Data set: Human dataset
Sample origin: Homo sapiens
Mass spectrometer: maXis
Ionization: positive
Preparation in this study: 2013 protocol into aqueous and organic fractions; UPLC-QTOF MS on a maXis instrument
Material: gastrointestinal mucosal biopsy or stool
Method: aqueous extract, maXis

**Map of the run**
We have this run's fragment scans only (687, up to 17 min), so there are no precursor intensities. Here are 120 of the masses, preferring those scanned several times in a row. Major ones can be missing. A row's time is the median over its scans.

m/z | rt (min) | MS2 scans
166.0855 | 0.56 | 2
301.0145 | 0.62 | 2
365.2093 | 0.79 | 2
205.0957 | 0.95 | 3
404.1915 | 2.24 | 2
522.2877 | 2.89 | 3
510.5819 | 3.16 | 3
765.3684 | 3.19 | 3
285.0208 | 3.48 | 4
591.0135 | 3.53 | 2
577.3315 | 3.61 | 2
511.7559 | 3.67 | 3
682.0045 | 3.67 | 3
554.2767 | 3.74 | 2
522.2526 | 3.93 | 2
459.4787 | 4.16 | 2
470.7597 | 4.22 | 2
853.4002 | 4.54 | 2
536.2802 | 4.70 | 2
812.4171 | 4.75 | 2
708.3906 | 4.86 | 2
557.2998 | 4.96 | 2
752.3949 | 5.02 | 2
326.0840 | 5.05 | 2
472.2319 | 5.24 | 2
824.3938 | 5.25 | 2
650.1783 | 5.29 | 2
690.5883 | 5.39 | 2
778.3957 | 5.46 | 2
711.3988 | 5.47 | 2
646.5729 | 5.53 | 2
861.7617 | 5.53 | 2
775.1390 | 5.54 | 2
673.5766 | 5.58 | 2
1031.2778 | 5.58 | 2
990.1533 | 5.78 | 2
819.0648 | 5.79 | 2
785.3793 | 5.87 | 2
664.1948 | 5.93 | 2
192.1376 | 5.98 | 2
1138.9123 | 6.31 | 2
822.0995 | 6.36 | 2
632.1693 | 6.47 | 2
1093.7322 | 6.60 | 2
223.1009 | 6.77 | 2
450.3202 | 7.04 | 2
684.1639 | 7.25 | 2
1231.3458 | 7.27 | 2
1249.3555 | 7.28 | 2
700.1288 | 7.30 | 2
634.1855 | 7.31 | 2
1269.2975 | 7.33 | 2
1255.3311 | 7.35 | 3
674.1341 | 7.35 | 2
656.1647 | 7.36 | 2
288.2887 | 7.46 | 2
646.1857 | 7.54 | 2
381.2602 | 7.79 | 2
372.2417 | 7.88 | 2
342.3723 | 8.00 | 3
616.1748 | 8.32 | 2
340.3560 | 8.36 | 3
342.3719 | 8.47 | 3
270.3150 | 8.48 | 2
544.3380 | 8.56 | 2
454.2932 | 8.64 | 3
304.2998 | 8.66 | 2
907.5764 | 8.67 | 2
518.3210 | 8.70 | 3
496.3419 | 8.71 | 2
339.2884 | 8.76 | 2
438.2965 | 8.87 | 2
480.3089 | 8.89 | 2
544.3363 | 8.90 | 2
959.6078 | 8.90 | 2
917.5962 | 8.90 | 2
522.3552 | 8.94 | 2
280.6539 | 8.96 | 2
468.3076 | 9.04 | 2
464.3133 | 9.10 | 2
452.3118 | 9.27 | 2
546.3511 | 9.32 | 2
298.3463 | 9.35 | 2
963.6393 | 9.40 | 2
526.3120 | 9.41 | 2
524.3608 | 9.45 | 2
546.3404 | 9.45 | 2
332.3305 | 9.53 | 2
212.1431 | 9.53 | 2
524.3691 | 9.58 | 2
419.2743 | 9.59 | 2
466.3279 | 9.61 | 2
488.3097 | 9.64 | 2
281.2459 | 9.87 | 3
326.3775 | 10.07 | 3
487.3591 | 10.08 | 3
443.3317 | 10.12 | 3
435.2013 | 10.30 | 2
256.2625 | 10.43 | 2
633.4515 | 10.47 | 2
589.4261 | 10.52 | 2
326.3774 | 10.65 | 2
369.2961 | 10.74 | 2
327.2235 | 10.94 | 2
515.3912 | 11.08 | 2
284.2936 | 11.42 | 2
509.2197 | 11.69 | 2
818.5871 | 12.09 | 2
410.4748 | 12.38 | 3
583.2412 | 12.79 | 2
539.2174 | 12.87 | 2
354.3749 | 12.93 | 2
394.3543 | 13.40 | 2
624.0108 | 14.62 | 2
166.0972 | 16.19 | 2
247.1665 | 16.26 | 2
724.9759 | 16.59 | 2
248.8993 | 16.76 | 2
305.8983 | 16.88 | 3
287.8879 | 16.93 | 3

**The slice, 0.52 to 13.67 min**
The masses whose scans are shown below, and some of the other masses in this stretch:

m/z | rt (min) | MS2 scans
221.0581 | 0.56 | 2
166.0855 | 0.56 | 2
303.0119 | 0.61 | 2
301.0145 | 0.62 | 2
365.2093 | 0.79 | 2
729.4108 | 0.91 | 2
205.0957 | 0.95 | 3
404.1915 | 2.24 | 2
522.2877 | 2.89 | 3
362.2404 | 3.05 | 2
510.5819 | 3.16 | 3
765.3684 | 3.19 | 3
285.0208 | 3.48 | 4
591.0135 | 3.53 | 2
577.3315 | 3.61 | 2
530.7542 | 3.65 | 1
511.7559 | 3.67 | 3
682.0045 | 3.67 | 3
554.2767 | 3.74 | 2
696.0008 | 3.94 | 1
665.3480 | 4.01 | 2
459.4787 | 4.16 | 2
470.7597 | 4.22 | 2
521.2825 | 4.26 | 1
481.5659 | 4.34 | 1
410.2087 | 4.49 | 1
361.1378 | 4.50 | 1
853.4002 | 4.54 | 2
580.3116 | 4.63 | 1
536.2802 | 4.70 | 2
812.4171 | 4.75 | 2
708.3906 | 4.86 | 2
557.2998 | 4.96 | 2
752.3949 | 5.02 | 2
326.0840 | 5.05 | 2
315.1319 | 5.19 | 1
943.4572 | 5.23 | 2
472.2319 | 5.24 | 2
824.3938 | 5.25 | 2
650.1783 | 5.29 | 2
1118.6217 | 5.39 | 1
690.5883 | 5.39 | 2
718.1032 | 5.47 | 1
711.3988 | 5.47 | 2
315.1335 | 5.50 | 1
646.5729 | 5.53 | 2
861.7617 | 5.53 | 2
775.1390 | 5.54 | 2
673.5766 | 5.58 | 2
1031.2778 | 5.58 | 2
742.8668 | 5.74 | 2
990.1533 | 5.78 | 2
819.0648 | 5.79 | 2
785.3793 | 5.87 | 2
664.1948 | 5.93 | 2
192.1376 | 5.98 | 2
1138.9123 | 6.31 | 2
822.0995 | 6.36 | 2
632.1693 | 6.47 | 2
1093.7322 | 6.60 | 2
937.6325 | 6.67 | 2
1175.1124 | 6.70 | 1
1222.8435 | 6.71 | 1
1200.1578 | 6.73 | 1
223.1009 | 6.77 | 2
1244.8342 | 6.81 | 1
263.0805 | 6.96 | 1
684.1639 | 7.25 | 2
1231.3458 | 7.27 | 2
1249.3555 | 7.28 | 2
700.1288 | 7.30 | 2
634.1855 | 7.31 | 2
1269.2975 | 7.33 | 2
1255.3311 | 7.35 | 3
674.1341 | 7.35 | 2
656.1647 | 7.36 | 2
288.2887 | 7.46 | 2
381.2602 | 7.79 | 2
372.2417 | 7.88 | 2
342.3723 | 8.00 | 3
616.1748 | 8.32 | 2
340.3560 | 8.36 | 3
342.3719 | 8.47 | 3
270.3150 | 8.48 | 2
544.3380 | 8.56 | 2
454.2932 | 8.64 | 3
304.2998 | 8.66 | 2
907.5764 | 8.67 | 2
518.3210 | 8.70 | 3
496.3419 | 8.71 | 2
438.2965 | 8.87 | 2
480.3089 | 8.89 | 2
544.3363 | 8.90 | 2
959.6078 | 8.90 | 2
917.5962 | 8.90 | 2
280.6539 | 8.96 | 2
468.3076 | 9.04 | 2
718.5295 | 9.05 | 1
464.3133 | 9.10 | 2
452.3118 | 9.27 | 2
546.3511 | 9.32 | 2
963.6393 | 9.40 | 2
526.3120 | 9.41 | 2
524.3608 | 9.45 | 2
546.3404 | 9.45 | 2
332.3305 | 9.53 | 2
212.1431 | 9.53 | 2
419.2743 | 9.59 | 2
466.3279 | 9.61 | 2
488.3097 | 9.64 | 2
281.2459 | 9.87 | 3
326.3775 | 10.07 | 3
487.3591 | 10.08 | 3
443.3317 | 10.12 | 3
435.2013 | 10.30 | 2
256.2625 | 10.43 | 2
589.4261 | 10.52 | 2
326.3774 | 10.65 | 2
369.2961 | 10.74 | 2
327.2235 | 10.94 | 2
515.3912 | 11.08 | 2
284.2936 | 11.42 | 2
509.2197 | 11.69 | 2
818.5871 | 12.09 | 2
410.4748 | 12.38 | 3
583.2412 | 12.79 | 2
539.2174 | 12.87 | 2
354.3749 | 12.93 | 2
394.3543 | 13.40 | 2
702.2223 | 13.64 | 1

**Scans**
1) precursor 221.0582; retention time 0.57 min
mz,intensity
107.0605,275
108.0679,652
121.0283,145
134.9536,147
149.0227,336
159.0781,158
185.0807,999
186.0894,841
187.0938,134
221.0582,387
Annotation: Ion C10H10ClN4+, likely [M+H]+ of C10H9ClN4; structure open. (p = 0.76).
Peak assignments:
  107.0605: C6H7N2+ loss of C4H3ClN2
  185.0807: C10H9N4+ loss of HCl
  221.0582: C10H10ClN4+ precursor
Chance of each structure for C10H9ClN4 [M+H]+:
  4-N-(6-chloropyridazin-3-yl)benzene-1,4-diamine, Nc1ccc(Nc2ccc(Cl)nn2)cc1: 0.22
  not listed: 0.78

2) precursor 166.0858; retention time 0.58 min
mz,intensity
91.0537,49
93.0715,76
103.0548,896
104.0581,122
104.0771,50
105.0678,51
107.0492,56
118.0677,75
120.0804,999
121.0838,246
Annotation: Ion C9H12NO2+, likely [M+H]+ of C9H11NO2; structure open. A better scan would help confirm this. (p = 0.74).
Peak assignments:
  91.0537: C7H7+ loss of C2H5NO2
  103.0548: C8H7+ loss of CH5NO2
  107.0492: C7H7O+ loss of C2H5NO
  120.0804: C8H10N+ loss of CH2O2

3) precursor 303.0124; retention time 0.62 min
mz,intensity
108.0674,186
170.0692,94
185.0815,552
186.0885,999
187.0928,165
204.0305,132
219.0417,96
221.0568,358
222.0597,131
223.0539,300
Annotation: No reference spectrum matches. Candidate ion formulas, none certain: C10H12ClN4OS2+ 0.11. Mass differences fit SO3 to 223.0539.

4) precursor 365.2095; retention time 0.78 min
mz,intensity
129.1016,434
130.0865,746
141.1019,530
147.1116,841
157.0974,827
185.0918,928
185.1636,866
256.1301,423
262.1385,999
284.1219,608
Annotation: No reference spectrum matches. Formula: undetermined. Fragments with one fitting formula: 147.1116 C6H15N2O2+.

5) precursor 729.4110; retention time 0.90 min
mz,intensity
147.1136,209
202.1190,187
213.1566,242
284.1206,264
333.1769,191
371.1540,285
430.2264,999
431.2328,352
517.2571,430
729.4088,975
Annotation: Ion C32H57N8O11+, likely [M+H]+ of C32H56N8O11; structure open. A better scan would help confirm this. (p = 0.73).
Peak assignments:
  147.1136: C6H15N2O2+
  202.1190: C8H16N3O3+
  729.4088: C32H57N8O11+ precursor

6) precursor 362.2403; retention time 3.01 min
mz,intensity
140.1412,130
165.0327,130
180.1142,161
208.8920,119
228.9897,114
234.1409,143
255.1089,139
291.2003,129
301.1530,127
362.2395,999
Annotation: Ion formula probably C18H33N3NaO3+. This ion alone may not settle the call.

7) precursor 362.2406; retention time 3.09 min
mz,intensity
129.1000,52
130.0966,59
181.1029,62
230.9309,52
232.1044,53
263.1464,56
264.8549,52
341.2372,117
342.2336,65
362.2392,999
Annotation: Ion formula probably C18H33N3NaO3+. This ion alone may not settle the call.

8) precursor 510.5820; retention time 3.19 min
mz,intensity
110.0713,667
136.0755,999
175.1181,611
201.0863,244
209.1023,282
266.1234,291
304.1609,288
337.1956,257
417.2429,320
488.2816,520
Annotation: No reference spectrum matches. Formula: undetermined.

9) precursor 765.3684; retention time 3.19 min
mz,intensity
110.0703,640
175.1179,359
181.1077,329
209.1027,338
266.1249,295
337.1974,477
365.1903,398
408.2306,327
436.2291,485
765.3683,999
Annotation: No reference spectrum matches. Formula: undetermined.

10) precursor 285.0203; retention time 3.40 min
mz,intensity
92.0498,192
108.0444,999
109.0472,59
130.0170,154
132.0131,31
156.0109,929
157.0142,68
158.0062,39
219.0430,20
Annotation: Likely Sulfachloropyridazine, Nc1ccc(S(=O)(=O)Nc2ccc(Cl)nn2)cc1 (C10H9ClN4O2S, [M+H]+). (p = 0.78).
Peak assignments:
  92.0498: C6H6N+ (*c1ccc(N)cc1)
  108.0444: C6H6NO+ loss of C4H4ClN3OS
  130.0170: C4H5ClN3+ (*Nc1ccc(Cl)nn1)
  156.0109: C6H6NO2S+ (*S(=O)(=O)c1ccc(N)cc1)
Chance of each structure for C10H9ClN4O2S [M+H]+:
  Sulfachloropyridazine, Nc1ccc(S(=O)(=O)Nc2ccc(Cl)nn2)cc1: 0.78
  Sulfaclozine, Nc1ccc(S(=O)(=O)Nc2cncc(Cl)n2)cc1: 0.04
  not listed: 0.18

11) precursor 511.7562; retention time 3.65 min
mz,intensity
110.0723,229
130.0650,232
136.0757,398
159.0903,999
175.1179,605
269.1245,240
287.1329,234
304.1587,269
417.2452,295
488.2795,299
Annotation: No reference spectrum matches. Formula: undetermined.

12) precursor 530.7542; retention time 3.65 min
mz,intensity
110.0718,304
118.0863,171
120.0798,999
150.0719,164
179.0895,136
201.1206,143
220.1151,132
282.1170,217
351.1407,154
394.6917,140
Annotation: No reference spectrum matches. Formula: undetermined. Fragments with one fitting formula: 118.0863 C5H12NO2+.

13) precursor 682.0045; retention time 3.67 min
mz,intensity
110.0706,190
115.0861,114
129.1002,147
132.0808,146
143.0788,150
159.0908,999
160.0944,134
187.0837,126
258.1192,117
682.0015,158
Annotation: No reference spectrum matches. Formula: undetermined. Fragments with one fitting formula: 132.0808 C9H10N+, 115.0861 C5H11N2O+.

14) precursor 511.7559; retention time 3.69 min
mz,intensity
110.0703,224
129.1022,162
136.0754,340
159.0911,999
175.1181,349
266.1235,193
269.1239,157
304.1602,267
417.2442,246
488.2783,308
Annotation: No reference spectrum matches. Formula: undetermined.

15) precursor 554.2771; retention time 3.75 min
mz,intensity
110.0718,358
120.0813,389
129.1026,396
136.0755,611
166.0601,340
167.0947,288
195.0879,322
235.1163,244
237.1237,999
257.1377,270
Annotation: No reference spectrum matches. Formula: undetermined. Fragments with one fitting formula: 120.0813 C8H10N+. Possible markers: 120.0813 (phenylalanine immonium).

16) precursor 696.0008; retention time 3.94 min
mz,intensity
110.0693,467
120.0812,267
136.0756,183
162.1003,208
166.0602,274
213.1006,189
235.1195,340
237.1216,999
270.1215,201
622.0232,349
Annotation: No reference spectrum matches. Formula: undetermined. Fragments with one fitting formula: 120.0812 C8H10N+. Possible markers: 120.0812 (phenylalanine immonium).

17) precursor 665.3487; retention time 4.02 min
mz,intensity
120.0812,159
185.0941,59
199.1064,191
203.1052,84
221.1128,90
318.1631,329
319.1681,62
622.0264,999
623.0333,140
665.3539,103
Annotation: The ion is C31H49N6O10+. A better scan would help confirm this. Much of the strong signal is not assigned to this ion.

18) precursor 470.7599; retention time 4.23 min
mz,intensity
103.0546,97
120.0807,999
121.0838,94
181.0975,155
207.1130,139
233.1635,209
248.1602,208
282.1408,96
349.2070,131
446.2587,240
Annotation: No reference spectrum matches. Formula: undetermined. Fragments with one fitting formula: 120.0807 C8H10N+, 103.0546 C8H7+. Possible markers: 120.0807 (phenylalanine immonium).

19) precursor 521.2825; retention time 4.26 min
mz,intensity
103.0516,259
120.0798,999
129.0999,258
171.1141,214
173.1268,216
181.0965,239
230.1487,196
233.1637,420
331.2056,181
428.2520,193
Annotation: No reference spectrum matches. Formula: undetermined.

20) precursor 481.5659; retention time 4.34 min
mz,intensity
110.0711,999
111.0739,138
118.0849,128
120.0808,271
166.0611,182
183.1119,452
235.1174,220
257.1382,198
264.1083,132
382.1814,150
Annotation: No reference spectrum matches. Formula: undetermined. Fragments with one fitting formula: 120.0808 C8H10N+, 118.0849 C5H12NO2+. Possible markers: 120.0808 (phenylalanine immonium).

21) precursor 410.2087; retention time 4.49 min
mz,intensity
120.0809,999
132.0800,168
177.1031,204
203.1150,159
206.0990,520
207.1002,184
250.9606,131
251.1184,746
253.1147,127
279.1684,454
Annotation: [M+H]+ of C20H31N3O4S; a weak lead is Met-Phe-Leu, CSCCC(N)C(=O)NC(Cc1ccccc1)C(=O)NC(CC(C)C)C(=O)O or something close to it. (p = 0.52). Class: Polypeptides.
Peak assignments:
  120.0809: C8H10N+
  132.0800: C9H10N+
  177.1031: C10H13N2O+
  206.0990: C12H16NS+
  279.1684: C15H23N2O3+ loss of C5H9NOS
Chance of each structure for C20H31N3O4S [M+H]+:
  Met-Phe-Leu, CSCCC(N)C(=O)NC(Cc1ccccc1)C(=O)NC(CC(C)C)C(=O)O: 0.31
  Met-Phe-Ile, CCC(C)C(NC(=O)C(Cc1ccccc1)NC(=O)C(N)CCSC)C(=O)O: 0.06
  not listed: 0.63

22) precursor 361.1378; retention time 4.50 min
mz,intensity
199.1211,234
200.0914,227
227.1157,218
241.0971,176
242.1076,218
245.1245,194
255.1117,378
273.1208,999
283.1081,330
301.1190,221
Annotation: Ion C18H21N2O6+, likely [M+H]+ of C18H20N2O6; structure open. (p = 0.79).
Peak assignments:
  199.1211: C13H15N2+ loss of C5H6O6
  200.0914: C9H14NO4+ loss of C9H7NO2
  227.1157: C14H15N2O+ loss of C4H6O5
  241.0971: C14H13N2O2+ loss of C4H8O4
  255.1117: C15H15N2O2+ loss of C3H6O4
  283.1081: C16H15N2O3+ loss of C2H6O3
  301.1190: C16H17N2O4+ loss of C2H4O2

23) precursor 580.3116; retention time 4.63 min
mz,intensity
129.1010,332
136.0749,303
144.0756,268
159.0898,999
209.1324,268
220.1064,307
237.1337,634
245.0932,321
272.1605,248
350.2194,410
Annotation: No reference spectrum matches. Formula: undetermined.

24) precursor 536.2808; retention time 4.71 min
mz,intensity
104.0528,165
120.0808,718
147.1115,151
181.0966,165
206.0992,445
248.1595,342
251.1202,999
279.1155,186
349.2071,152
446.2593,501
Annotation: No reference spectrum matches. Formula: undetermined. Fragments with one fitting formula: 147.1115 C6H15N2O2+, 120.0808 C8H10N+. Possible markers: 120.0808 (phenylalanine immonium).

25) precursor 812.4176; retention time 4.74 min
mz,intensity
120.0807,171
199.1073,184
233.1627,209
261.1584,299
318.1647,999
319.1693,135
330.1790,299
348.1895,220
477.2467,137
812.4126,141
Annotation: Ion formula probably C40H58N7O11+. (p = 0.69).
Peak assignments:
  120.0807: C8H10N+
  199.1073: C9H15N2O3+
  261.1584: C15H21N2O2+
  812.4126: C40H58N7O11+ precursor
Chance of each structure for C40H57N7O11 [M+H]+:
  CC(C)CC(NC(=O)C(N)Cc1ccccc1)C(=O)NC(CO)C(=O)NC(Cc1ccccc1)C(=O)N1CCCC1C(=O)NC(C(=O)NC(C(=O)O)C(C)O)C(C)O (in silico): 0.13
  not listed: 0.87

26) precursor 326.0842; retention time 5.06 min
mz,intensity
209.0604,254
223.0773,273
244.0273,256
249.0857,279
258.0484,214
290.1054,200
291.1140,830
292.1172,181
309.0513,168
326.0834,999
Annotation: Tentatively Midazolam, Cc1ncc2n1-c1ccc(Cl)cc1C(c1ccccc1F)=NC2 (C18H13ClFN3, [M+H]+).

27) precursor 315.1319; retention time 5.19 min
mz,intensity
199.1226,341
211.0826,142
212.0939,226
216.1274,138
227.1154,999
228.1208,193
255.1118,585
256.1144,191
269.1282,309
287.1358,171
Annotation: Ion C17H19N2O4+, likely [M+H]+ of C17H18N2O4; structure open. (p = 0.88).
Peak assignments:
  199.1226: C13H15N2+ loss of C4H4O4
  255.1118: C15H15N2O2+ loss of C2H4O2
  269.1282: C16H17N2O2+ loss of CH2O2
  287.1358: C16H19N2O3+ loss of CO

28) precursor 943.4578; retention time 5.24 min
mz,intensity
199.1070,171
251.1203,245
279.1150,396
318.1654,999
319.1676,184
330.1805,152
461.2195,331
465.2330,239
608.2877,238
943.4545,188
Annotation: Ion formula probably C45H67N8O12S+. (p = 0.62)

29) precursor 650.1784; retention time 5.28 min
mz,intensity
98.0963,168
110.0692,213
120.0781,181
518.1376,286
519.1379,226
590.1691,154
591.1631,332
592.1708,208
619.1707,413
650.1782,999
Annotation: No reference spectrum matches. Formula: undetermined. Mass differences fit C5H8O4 to 518.1376. Fragments with one fitting formula: 98.0963 C6H12N+.

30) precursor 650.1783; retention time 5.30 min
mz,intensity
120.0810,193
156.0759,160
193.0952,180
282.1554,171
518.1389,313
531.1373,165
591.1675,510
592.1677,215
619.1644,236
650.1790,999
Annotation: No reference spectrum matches. Formula: undetermined. Mass differences fit C5H8O4 to 518.1389. Fragments with one fitting formula: 120.0810 C8H10N+. Possible markers: 120.0810 (phenylalanine immonium).

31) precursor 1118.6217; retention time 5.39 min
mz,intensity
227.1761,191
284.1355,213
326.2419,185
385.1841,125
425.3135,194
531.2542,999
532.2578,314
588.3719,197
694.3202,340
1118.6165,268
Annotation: Ion formula probably C56H84N11O13+. (p = 0.53).
Peak assignments:
  227.1761: C12H23N2O2+
  1118.6165: C56H84N11O13+ precursor
Chance of each structure for C56H83N11O13 [M+H]+:
  CC(C)CC(N)C(=O)NC(CC(C)C)C(=O)NC(C(=O)NC(C(=O)NC(Cc1ccc(O)cc1)C(=O)N1CCCC1C(=O)NC(Cc1c[nH]c2ccccc12)C(=O)NC(C(=O)NC(CCC(N)=O)C(=O)O)C(C)O)C(C)C)C(C)C (in silico): 0.13
  not listed: 0.87

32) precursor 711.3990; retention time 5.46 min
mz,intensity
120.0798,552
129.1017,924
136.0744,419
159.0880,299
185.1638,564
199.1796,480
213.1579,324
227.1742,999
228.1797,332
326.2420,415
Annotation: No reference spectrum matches. Formula: undetermined.

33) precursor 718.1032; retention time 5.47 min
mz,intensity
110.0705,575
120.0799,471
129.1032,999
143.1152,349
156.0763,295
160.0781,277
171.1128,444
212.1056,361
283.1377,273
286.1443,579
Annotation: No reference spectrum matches. Formula: undetermined. Fragments with one fitting formula: 129.1032 C6H13N2O+.

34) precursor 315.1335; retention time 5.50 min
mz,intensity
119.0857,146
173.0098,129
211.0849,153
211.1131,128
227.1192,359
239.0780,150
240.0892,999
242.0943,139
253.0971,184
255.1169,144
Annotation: Tentatively DMCM, CCc1c(C(=O)OC)ncc2[nH]c3cc(OC)c(OC)cc3c12 (C17H18N2O4, [M+H]+). (p = 0.58).
Peak assignments:
  119.0857: C9H11+ loss of C8H8N2O4
  211.0849: C13H11N2O+ loss of C4H8O3
  211.1131: C15H15O+ loss of C2H4N2O3
  227.1192: C14H15N2O+ loss of C3H4O3
  253.0971: C15H13N2O2+ loss of C2H6O2
Chance of each structure for C17H18N2O4 [M+H]+:
  DMCM, CCc1c(C(=O)OC)ncc2[nH]c3cc(OC)c(OC)cc3c12: 0.58
  not listed: 0.42

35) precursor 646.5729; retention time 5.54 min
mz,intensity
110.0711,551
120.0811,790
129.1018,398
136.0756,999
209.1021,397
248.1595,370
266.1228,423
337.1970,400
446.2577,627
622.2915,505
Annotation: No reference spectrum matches. Formula: undetermined. Fragments with one fitting formula: 120.0811 C8H10N+. Possible markers: 120.0811 (phenylalanine immonium).

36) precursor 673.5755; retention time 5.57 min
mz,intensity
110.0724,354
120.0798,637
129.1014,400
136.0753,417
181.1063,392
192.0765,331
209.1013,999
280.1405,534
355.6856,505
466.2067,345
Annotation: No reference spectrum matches. Formula: undetermined.

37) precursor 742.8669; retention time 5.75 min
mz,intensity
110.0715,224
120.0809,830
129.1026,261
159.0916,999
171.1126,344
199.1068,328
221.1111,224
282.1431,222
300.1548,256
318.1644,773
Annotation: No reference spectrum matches. Formula: undetermined. Fragments with one fitting formula: 120.0809 C8H10N+. Possible markers: 120.0809 (phenylalanine immonium).

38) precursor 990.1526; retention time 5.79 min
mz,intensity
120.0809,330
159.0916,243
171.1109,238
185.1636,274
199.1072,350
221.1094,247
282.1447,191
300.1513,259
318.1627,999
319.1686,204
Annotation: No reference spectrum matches. Formula: undetermined. Fragments with one fitting formula: 120.0809 C8H10N+. Possible markers: 120.0809 (phenylalanine immonium).

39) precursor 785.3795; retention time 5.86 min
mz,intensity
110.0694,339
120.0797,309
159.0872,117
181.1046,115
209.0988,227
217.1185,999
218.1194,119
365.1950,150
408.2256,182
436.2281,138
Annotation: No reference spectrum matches. Formula: undetermined.

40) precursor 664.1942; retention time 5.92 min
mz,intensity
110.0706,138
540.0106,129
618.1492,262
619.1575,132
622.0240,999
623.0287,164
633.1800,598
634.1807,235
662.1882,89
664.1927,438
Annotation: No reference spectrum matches. Formula: undetermined. Mass differences fit C2H6O to 618.1492.

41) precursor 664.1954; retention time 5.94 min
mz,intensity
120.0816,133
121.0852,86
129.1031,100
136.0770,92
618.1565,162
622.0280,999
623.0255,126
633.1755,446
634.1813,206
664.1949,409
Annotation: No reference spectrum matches. Formula: undetermined. Mass differences fit C2H6O to 618.1565. Fragments with one fitting formula: 121.0852 C5H13O3+.

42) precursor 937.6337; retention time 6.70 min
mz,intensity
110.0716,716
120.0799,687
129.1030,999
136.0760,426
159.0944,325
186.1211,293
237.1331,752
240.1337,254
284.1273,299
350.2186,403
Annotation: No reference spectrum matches. Formula: undetermined.

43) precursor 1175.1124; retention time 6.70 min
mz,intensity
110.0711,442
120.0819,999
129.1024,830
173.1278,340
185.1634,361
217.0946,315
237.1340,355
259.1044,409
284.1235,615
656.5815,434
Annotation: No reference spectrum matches. Formula: undetermined.

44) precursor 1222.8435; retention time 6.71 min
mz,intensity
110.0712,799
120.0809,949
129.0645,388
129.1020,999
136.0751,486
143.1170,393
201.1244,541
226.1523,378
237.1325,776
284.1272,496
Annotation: Ion formula probably C61H113N12O13+. What was isolated is the M+1 isotope of that ion. (p = 0.69)

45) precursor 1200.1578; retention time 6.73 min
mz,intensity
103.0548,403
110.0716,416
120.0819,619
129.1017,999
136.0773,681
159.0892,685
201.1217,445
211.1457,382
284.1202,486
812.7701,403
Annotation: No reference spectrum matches. Formula: undetermined. Fragments with one fitting formula: 103.0548 C8H7+.

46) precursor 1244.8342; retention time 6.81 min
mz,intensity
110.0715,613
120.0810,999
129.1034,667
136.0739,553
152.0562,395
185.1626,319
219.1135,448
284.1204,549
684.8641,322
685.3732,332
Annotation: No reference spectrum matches. Formula: undetermined. Fragments with one fitting formula: 129.1034 C6H13N2O+, 120.0810 C8H10N+. Possible markers: 120.0810 (phenylalanine immonium).

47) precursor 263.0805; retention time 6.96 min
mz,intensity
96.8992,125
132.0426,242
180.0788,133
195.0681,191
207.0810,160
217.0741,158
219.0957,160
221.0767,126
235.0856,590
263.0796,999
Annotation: Ion formula probably C16H11N2O2+.

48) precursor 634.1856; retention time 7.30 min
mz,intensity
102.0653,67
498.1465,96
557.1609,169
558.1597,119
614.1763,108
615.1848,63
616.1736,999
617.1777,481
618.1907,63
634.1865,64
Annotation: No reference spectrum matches. Formula: undetermined. Mass differences fit H2O to 616.1736, HF to 614.1763.

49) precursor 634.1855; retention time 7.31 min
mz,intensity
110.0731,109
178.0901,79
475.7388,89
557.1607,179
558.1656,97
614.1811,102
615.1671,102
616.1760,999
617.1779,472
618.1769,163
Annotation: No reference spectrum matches. Candidate ion formulas, none certain: C26H31F3N3O12+ 0.50; C28H35ClF2NO11+ 0.50. Mass differences fit H2O to 616.1760, HF to 614.1811.

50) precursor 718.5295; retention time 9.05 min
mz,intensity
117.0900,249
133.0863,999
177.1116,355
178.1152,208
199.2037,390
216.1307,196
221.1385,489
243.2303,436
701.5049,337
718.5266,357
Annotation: Ion formula probably C35H76NO13+. (p = 0.69).
Peak assignments:
  117.0900: C6H13O2+
  133.0863: C6H13O3+
  177.1116: C8H17O4+
  199.2037: C13H27O+
  221.1385: C10H21O5+
  243.2303: C15H31O2+
  701.5049: C35H73O13+ loss of NH3
  718.5266: C35H76NO13+ precursor
Chance of each structure for C35H72O13 [M+NH4]+:
  CCCCCCCCCCCOCCOCCOCCOCCOCCOCCOCCOCCOCCOCCOCCOCCO: 0.23
  not listed: 0.77

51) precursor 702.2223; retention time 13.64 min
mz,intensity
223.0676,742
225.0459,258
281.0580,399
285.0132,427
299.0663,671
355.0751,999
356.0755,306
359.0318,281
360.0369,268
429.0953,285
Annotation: Likely siloxane background ion. (p = 0.95)

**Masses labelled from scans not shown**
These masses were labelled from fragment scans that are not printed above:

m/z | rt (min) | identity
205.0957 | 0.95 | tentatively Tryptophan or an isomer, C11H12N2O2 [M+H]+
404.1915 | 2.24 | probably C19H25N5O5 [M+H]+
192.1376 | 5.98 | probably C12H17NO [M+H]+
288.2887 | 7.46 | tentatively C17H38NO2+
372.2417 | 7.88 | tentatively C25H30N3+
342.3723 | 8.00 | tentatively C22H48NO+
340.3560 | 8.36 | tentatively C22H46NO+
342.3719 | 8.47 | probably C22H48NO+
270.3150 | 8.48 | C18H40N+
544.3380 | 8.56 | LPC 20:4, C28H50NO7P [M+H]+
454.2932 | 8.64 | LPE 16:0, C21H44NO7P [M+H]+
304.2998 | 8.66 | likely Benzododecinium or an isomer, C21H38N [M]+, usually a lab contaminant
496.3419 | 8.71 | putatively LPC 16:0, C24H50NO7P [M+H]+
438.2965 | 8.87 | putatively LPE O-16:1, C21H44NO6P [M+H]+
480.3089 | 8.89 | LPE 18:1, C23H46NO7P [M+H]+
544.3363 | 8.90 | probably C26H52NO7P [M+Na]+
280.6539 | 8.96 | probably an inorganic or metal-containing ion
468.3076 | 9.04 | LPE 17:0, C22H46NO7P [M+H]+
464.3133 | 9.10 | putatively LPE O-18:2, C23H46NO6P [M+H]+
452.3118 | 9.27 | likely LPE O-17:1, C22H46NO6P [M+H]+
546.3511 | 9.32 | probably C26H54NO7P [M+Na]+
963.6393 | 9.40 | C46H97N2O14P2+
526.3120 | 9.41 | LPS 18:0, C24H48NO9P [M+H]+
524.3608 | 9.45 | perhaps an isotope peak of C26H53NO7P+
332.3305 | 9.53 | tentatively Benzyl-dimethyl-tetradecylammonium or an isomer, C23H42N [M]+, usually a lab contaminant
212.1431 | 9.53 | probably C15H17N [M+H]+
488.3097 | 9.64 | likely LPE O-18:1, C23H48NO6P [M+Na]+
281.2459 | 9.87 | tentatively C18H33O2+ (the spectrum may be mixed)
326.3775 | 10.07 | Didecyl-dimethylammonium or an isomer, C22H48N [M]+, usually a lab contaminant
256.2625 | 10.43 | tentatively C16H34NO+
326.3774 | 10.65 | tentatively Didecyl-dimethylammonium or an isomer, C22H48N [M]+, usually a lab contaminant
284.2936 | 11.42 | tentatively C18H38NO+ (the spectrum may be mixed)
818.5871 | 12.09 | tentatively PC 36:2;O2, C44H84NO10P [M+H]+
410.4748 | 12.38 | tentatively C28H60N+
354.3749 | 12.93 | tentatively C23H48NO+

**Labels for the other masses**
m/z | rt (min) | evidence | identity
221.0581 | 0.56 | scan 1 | probably C10H9ClN4 [M+H]+
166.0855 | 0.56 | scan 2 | probably C9H11NO2 [M+H]+
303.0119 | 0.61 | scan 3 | unlabelled
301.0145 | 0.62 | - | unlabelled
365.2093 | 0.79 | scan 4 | unlabelled
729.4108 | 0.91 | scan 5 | probably C32H56N8O11 [M+H]+
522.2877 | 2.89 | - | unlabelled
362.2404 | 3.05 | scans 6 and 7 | tentatively C18H33N3NaO3+
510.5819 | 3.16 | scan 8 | unlabelled
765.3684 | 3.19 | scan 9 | unlabelled
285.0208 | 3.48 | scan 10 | likely Sulfachloropyridazine, C10H9ClN4O2S [M+H]+, often an added standard
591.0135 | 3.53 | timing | probably [2M+Na]+ of the molecule that gives 285.0208 (likely Sulfachloropyridazine), often an added standard
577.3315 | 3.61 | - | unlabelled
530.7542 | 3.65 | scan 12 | unlabelled
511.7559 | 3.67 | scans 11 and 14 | unlabelled
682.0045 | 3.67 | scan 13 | unlabelled
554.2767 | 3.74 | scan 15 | unlabelled
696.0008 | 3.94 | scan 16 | unlabelled
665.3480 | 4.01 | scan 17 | probably C31H49N6O10+ (the spectrum may be mixed)
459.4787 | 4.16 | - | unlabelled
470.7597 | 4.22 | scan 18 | unlabelled
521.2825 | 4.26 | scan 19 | unlabelled
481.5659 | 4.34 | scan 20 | unlabelled
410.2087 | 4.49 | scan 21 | tentatively Met-Phe-Leu or an isomer, C20H31N3O4S [M+H]+
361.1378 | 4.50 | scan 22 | probably C18H20N2O6 [M+H]+
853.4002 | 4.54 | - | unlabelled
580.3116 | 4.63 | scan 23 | unlabelled
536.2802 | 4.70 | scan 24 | unlabelled
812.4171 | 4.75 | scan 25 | tentatively C40H58N7O11+
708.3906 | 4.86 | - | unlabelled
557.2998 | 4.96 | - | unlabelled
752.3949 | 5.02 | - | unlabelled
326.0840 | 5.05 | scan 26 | tentatively Midazolam, C18H13ClFN3 [M+H]+
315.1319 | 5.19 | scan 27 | probably C17H18N2O4 [M+H]+
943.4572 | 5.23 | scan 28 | tentatively C45H67N8O12S+
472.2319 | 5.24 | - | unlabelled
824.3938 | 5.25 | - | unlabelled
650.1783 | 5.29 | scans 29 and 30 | unlabelled
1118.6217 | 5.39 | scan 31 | tentatively C56H84N11O13+
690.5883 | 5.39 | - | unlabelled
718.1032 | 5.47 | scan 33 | unlabelled
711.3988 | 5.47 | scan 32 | unlabelled
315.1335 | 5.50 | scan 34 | tentatively DMCM, C17H18N2O4 [M+H]+
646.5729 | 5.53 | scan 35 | unlabelled
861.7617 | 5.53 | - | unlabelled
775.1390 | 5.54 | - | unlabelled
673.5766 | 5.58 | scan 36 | unlabelled
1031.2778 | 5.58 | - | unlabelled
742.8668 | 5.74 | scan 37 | unlabelled
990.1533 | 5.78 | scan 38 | unlabelled
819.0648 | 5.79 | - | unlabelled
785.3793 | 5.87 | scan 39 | unlabelled
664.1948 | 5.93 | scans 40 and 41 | unlabelled
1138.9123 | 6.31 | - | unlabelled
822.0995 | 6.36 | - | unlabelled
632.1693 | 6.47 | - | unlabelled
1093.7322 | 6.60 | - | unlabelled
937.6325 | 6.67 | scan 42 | unlabelled
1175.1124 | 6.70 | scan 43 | unlabelled
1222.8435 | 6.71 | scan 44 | perhaps an isotope peak of C61H113N12O13+
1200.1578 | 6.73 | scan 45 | unlabelled
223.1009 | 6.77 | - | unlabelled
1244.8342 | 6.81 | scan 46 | unlabelled
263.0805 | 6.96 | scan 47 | tentatively C16H11N2O2+
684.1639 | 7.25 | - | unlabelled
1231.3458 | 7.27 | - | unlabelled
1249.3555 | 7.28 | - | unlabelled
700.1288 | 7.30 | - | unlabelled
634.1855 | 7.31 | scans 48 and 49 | unlabelled
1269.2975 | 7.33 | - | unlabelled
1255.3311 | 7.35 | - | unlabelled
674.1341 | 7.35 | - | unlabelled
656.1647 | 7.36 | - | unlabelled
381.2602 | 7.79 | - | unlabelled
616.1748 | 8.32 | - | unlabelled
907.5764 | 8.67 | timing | probably [2M+H]+ of the molecule that gives 454.2932 (LPE 16:0)
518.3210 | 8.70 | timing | probably [M+Na]+ of the molecule that gives 496.3419 (putatively LPC 16:0)
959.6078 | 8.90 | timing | probably [2M+H]+ of the molecule that gives 480.3089 (LPE 18:1)
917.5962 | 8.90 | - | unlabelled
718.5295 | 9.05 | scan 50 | tentatively C35H76NO13+
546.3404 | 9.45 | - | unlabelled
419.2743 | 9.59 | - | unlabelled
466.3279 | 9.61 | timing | probably [M+H]+ of the molecule that gives 488.3097 (likely LPE O-18:1)
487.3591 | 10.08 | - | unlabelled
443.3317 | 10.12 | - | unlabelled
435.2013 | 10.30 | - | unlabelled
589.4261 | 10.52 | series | likely a PEG-type polymer or detergent, one of a series with steps of C2H4O
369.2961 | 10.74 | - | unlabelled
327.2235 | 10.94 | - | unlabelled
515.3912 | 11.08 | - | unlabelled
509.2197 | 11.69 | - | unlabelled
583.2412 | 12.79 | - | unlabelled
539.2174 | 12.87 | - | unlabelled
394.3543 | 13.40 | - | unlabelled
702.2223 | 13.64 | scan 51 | probably a siloxane background ion

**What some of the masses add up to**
- At 3.48 min, 2 masses probably come from one molecule, likely Sulfachloropyridazine (C10H9ClN4O2S), often an added standard: 285.0208 [M+H]+ and 591.0135 [2M+Na]+.
- At 8.64 min, 2 masses probably come from one molecule, LPE 16:0 (C21H44NO7P): 454.2932 [M+H]+ and 907.5764 [2M+H]+.
- At 8.71 min, 2 masses probably come from one molecule, putatively LPC 16:0 (C24H50NO7P): 496.3419 [M+H]+ and 518.3210 [M+Na]+.
- At 8.89 min, 2 masses probably come from one molecule, LPE 18:1 (C23H46NO7P): 480.3089 [M+H]+ and 959.6078 [2M+H]+.
- At 9.64 min, 2 masses probably come from one molecule, likely LPE O-18:1 (C23H48NO6P): 488.3097 [M+Na]+ and 466.3279 [M+H]+.